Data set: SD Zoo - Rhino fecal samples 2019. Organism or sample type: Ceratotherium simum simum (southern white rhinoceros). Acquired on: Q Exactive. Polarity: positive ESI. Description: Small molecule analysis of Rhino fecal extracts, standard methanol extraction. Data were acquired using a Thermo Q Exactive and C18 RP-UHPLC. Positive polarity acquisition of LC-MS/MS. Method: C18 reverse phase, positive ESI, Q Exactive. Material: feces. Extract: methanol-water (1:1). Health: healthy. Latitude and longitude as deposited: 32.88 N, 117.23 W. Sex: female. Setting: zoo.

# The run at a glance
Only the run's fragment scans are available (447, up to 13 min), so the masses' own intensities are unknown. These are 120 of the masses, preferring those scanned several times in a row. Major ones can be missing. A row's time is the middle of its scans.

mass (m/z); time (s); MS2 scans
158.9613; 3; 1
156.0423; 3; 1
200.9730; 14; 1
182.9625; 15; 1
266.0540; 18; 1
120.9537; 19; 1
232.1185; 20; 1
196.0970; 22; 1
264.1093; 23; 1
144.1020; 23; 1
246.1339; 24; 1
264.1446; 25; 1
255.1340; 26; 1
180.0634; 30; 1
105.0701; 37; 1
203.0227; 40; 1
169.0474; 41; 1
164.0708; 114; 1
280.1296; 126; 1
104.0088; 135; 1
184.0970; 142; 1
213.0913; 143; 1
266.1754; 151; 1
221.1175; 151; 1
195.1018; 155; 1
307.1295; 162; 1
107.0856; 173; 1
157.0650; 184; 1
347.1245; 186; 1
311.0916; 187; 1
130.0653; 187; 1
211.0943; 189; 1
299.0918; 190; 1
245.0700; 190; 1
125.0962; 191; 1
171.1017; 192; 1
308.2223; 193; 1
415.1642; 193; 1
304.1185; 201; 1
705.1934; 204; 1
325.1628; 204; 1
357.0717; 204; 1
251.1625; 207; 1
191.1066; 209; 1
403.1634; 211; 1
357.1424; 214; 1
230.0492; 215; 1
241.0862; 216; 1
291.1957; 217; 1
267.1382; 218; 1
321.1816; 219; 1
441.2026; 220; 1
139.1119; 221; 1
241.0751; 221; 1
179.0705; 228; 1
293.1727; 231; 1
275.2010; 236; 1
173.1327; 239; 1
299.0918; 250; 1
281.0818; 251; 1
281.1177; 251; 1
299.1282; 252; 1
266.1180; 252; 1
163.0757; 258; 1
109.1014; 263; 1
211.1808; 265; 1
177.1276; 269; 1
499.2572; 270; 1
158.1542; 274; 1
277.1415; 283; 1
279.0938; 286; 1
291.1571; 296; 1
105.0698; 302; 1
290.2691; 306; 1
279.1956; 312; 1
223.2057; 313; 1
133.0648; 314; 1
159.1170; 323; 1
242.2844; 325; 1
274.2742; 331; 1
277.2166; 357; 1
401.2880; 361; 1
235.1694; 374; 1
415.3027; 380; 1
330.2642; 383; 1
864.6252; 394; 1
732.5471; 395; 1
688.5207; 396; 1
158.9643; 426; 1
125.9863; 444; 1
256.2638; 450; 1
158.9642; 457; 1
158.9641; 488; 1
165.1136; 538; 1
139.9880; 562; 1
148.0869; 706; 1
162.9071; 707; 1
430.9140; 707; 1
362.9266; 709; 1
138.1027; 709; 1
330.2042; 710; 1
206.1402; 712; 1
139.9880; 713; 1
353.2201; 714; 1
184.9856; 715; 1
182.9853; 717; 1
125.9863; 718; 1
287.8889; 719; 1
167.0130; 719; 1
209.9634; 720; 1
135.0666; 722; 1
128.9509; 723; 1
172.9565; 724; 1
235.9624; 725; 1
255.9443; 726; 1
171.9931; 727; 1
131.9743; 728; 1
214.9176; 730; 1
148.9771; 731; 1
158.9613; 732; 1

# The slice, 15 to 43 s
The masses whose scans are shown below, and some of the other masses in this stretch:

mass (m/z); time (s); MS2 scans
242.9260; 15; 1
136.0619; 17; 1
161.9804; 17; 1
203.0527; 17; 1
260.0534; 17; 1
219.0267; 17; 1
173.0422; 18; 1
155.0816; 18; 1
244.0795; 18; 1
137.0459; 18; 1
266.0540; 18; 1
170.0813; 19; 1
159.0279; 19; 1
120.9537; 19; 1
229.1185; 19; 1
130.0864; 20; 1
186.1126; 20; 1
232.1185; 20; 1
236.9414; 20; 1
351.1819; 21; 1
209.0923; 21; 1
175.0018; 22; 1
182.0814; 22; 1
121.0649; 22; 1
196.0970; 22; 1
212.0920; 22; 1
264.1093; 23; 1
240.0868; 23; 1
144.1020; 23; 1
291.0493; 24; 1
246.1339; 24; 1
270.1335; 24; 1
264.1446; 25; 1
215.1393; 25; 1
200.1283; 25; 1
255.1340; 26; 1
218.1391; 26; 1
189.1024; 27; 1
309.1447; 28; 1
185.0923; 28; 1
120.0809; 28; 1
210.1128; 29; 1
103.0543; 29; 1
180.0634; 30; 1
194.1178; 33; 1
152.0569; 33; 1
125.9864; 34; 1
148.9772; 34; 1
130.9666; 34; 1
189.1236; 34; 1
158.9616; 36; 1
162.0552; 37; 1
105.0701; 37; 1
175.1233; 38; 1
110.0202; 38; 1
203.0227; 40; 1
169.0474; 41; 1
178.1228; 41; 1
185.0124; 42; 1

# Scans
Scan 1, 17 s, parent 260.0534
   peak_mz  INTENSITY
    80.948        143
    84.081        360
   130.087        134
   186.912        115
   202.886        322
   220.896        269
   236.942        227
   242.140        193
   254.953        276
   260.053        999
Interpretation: Tentative composition C8H15KNO6+. Another ion of the same compound would help confirm this.

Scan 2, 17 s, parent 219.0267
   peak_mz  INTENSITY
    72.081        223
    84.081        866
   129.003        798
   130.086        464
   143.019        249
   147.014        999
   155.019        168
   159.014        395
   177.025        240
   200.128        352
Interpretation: No confident match or formula.

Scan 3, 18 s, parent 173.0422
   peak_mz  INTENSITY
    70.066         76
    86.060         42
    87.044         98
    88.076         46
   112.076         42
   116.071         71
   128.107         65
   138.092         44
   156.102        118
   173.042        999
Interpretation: By mass alone: 87.044 C4H7O2+.

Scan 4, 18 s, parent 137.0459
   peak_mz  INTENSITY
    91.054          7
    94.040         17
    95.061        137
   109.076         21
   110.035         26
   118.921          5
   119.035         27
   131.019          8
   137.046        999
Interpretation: C5H5N4O+; most likely C5H4N4O as [M+H]+. No structure assigned.

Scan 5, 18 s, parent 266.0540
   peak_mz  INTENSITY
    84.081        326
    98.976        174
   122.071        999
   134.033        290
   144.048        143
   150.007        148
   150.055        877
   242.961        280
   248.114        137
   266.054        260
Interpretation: Tentative composition C9H13KN3O4+.
Annotated peaks: 84.081: C5H10N+; 122.071: C6H8N3+; 150.007: C4H5KN3O+; 150.055: C8H8NO2+; 266.054: precursor
Chance of each structure for C9H13N3O4 [M+K]+: Deoxycytidine, N=c1ccn(C2CC(O)C(CO)O2)c(O)n1, p=27%; other, p=73%

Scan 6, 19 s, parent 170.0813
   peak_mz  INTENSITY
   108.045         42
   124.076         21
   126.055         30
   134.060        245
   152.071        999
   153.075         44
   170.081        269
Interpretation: Likely pyridoxine, Cc1ncc(CO)c(CO)c1O (C8H11NO3, [M+H]+). Class: Pyridines and derivatives.
Annotated peaks: 108.045: C6H6NO+ (loss of C2H6O2); 134.060: C8H8NO+ (loss of 2 H2O); 152.071: C8H10NO2+ (loss of H2O); 170.081: precursor
Chance of each structure for C8H11NO3 [M+H]+: pyridoxine, Cc1ncc(CO)c(CO)c1O, p=80%; other, p=20%

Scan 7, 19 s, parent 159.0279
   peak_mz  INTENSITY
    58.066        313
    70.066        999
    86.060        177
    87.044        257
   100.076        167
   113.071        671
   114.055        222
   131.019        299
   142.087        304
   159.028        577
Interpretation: Appears at about the same time as scan 4, and together they fit one molecule, C5H4N4O, as [M+H]+ there and [M+Na]+ here. So this ion is probably C5H4N4NaO+.

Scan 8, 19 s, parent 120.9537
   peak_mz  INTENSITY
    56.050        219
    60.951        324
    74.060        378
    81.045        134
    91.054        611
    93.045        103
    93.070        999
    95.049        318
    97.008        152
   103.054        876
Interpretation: No confident match or formula.

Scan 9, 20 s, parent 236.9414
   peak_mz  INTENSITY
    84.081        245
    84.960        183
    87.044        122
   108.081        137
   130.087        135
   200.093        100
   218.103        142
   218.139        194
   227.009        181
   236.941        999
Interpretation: Likely inorganic or metal-containing ion. A better scan would help confirm this.

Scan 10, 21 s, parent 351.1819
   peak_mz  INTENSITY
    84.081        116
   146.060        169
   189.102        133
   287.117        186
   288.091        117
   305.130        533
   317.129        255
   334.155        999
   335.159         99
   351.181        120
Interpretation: Tentative composition C20H23N4O2+.
Annotated peaks: 84.081: C5H10N+; 146.060: C9H8NO+; 189.102: C11H13N2O+; 305.130: C19H17N2O2+ (loss of CH6N2); 334.155: C20H20N3O2+ (loss of NH3); 351.181: precursor

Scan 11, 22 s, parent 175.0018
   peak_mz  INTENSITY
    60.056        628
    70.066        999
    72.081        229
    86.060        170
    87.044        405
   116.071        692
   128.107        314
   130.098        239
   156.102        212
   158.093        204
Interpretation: Appears at about the same time as scan 4, and the two masses fit one molecule, C5H4N4O, as [M+H]+ there and [M+K]+ here. That would make the ion C5H4KN4O+.

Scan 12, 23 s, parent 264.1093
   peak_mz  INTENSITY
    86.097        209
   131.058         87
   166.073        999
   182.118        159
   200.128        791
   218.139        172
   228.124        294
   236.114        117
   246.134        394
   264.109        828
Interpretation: Ion formula C11H14N5O3+; adduct and structure open. A better scan would help confirm this.

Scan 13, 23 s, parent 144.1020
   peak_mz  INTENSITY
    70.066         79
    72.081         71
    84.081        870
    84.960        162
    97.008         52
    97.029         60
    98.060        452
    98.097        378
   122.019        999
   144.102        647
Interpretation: Ion formula C7H14NO2+; adduct and structure open.
Annotated peaks: 70.066: C4H8N+ (loss of C3H6O2); 72.081: C4H10N+ (loss of C3H4O2); 84.081: C5H10N+ (loss of C2H4O2); 98.060: C5H8NO+ (loss of C2H6O); 98.097: C6H12N+ (loss of CH2O2); 144.102: precursor

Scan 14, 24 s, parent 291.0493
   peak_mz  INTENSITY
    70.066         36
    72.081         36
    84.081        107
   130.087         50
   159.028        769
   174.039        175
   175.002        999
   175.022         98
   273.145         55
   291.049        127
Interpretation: Tentative composition C10H12KN4O4+. Another ion of the same compound would help confirm this.
Annotated peaks: 84.081: C5H10N+; 174.039: C4H6N4O4+•; 291.049: precursor

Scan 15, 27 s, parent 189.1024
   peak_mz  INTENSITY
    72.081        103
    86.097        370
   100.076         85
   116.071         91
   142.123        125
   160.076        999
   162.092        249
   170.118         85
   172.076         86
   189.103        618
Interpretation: C11H13N2O+; most likely C11H12N2O as [M+H]+. No structure assigned.
Annotated peaks: 100.076: C5H10NO+ (loss of C6H3N); 160.076: C10H10NO+ (loss of CH3N); 162.092: C10H12NO+ (loss of HCN); 172.076: C11H10NO+ (loss of NH3); 189.103: precursor
Chance of each structure for C11H12N2O [M+H]+: 5-Hydroxytryptoline, Oc1ccc2[nH]c3c(c2c1)CCNC3, p=21%; other, p=79%

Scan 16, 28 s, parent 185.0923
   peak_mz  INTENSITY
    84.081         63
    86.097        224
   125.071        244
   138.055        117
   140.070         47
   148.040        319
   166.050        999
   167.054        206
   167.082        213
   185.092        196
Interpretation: Ion formula C8H13N2O3+; adduct and structure open. Much of the strong signal is not assigned to this ion.

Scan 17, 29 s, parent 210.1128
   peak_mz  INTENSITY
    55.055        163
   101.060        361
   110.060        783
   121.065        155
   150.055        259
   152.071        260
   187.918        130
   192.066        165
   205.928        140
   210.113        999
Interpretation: C11H16NO3+; most likely C11H15NO3 as [M+H]+. No structure assigned.
Annotated peaks: 55.055: C4H7+; 101.060: C5H9O2+; 110.060: C6H8NO+; 121.065: C8H9O+ (loss of C3H7NO2); 150.055: C8H8NO2+ (loss of C3H8O); 152.071: C8H10NO2+ (loss of C3H6O); 210.113: precursor

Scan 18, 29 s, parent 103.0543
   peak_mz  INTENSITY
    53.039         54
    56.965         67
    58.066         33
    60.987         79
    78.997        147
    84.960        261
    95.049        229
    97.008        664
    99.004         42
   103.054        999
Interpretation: Ion formula C8H7+; adduct and structure open. Another ion of the same compound would help confirm this. Much of the strong signal is not assigned to this ion.

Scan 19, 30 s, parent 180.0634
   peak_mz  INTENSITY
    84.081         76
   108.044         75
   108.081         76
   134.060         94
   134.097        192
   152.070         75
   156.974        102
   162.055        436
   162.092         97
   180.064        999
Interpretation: Ion formula C7H11NNaO3+; adduct and structure open. Another ion of the same compound would help confirm this.

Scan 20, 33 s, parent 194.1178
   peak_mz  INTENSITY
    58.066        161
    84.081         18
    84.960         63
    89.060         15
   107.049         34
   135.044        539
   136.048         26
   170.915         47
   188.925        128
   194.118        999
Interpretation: Tentatively (4-carboxyphenyl)methyl-trimethylazanium, C[N+](C)(C)Cc1ccc(C(=O)O)cc1 (C11H16NO2, [M]+).
Annotated peaks: 58.066: C3H8N+; 107.049: C7H7O+ (loss of C4H9NO); 135.044: C8H7O2+ (loss of C3H9N); 194.118: precursor
Chance of each structure for C11H16NO2 [M]+: (4-carboxyphenyl)methyl-trimethylazanium, C[N+](C)(C)Cc1ccc(C(=O)O)cc1, p=66%; (3-carboxyphenyl)methyl-trimethylazanium, C[N+](C)(C)Cc1cccc(C(=O)O)c1, p=3%; other, p=31%

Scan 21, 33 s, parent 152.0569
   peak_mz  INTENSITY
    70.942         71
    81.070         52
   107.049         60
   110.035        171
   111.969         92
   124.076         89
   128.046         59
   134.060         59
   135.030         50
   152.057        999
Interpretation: Ion formula C5H6N5O+; adduct and structure open.

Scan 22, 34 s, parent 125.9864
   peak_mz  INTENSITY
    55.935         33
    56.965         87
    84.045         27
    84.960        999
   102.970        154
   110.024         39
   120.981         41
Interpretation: Reads as calcium adduct ion (CaC3H4NO2+).

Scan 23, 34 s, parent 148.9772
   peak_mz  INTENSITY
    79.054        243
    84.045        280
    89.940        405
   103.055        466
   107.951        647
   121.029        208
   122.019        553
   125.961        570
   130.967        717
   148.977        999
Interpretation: Likely inorganic or metal-containing ion.

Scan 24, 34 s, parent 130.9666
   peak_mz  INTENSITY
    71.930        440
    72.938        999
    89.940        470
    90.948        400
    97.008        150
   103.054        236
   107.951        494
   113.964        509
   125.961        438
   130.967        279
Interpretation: Reads as iron adduct ion (FeC2H5NO2+).

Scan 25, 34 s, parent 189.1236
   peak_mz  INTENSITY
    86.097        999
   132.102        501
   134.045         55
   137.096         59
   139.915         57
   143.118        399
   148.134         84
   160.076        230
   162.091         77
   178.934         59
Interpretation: C8H17N2O3+; most likely C8H16N2O3 as [M+H]+. No structure assigned. Class: Carboxylic acids and derivatives. A better scan would help confirm this.
Annotated peaks: 86.097: C5H12N+; 132.102: C6H14NO2+ (loss of C2H3NO); 143.118: C7H15N2O+ (loss of CH2O2)
Chance of each structure for C8H16N2O3 [M+H]+: Gly-Ile, CCC(C)C(NC(=O)CN)C(=O)O, p=15%; Gly-Leu, CC(C)CC(NC(=O)CN)C(=O)O, p=8%; other, p=77%

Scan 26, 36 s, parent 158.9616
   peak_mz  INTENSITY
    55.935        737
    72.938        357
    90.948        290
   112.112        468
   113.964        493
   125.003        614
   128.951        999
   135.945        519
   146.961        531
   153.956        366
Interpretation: Likely salt cluster ion.

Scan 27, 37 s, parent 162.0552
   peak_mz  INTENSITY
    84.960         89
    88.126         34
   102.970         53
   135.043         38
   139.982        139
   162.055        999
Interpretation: Tentative composition C9H8NO2+.

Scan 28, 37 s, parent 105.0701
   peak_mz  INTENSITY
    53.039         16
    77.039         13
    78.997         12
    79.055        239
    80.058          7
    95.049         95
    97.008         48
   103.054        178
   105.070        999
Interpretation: Ion formula C8H9+; adduct and structure open.

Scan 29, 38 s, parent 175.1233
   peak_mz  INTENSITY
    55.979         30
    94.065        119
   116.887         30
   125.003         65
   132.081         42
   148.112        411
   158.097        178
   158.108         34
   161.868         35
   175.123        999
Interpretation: C11H15N2+; most likely C11H14N2 as [M+H]+. No structure assigned.
Annotated peaks: 94.065: C6H8N+ (loss of C5H7N); 132.081: C9H10N+ (loss of C2H5N); 148.112: C10H14N+ (loss of HCN); 158.097: C11H12N+ (loss of NH3); 175.123: precursor

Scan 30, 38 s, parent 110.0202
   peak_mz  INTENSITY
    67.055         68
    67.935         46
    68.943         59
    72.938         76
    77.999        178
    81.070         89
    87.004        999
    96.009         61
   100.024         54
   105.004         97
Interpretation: Likely inorganic or metal-containing ion. A better scan would help confirm this.

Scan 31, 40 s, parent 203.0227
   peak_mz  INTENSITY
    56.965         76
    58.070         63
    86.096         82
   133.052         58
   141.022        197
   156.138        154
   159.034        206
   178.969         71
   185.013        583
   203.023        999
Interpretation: Reads as calcium adduct ion (CaC6H11O5+).

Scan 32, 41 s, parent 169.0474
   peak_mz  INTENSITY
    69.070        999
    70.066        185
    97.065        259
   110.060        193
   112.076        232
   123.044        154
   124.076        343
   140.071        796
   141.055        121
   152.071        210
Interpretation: By mass alone: 97.065 C6H9O+, 69.070 C5H9+.

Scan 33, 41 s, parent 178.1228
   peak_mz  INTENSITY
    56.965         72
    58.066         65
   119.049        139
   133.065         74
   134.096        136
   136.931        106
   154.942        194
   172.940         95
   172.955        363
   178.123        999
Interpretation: Tentative composition C11H16NO+.

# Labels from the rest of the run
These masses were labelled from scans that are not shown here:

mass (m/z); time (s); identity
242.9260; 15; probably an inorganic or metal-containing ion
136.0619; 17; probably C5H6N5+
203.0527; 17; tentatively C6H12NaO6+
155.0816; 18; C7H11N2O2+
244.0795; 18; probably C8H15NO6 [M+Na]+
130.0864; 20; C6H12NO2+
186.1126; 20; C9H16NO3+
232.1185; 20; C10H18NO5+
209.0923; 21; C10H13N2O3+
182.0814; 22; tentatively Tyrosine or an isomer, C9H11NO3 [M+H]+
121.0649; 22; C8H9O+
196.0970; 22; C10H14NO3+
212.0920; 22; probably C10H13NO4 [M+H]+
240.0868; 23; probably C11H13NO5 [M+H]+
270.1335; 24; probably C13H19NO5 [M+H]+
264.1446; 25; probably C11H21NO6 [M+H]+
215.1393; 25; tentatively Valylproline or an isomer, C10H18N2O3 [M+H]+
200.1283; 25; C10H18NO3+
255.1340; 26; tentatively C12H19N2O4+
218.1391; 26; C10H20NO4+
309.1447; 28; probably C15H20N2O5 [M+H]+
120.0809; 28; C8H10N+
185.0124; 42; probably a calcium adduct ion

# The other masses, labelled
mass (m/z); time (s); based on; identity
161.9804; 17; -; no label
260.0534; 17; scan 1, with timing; probably [M+K]+ of the molecule that gives 244.0795 (C8H15NO6)
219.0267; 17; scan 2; no label
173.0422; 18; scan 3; no label
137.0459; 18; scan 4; probably C5H4N4O [M+H]+
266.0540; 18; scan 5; tentatively C9H13KN3O4+
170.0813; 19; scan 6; likely pyridoxine, C8H11NO3 [M+H]+
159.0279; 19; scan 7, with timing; probably [M+Na]+ of the molecule that gives 137.0459 (C5H4N4O)
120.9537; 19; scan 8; no label
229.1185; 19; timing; probably [M+NH4]+ of the molecule that gives 212.0920 (C10H13NO4)
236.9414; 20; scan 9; probably an inorganic or metal-containing ion
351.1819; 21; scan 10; tentatively C20H23N4O2+
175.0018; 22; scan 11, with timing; probably [M+K]+ of the molecule that gives 137.0459 (C5H4N4O)
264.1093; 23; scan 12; probably C11H14N5O3+
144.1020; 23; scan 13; C7H14NO2+
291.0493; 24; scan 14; tentatively C10H12KN4O4+
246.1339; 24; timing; probably [M+H-H2O]+ of the molecule that gives 264.1446 (C11H21NO6)
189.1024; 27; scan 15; probably C11H12N2O [M+H]+
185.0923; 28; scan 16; probably C8H13N2O3+ (the spectrum may be mixed)
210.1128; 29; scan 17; probably C11H15NO3 [M+H]+
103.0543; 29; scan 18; probably C8H7+ (the spectrum may be mixed)
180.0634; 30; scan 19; probably C7H11NNaO3+
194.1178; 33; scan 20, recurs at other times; tentatively (4-carboxyphenyl)methyl-trimethylazanium, C11H16NO2 [M]+, usually a lab contaminant (perhaps background, or a peak's tail)
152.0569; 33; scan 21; probably C5H6N5O+
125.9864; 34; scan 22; probably a calcium adduct ion
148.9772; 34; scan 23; probably an inorganic or metal-containing ion
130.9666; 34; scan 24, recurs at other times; probably an iron adduct ion (perhaps background, or a peak's tail)
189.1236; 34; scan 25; probably C8H16N2O3 [M+H]+
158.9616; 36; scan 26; probably a salt cluster ion
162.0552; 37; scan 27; tentatively C9H8NO2+
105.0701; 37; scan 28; probably C8H9+
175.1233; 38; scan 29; probably C11H14N2 [M+H]+
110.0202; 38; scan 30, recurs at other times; probably an inorganic or metal-containing ion (perhaps background, or a peak's tail)
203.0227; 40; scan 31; probably a calcium adduct ion
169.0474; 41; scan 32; no label
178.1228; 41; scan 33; tentatively C11H16NO+

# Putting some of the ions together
- At 18 s, 2 masses probably come from one molecule, C8H15NO6: 244.0795 [M+Na]+ and 260.0534 [M+K]+.
- At 18 s, 3 masses probably come from one molecule, C5H4N4O: 137.0459 [M+H]+, 159.0279 [M+Na]+ and 175.0018 [M+K]+.
- At 22 s, 2 masses probably come from one molecule, C10H13NO4: 212.0920 [M+H]+ and 229.1185 [M+NH4]+.
- At 25 s, 2 masses probably come from one molecule, C11H21NO6: 264.1446 [M+H]+ and 246.1339 [M+H-H2O]+.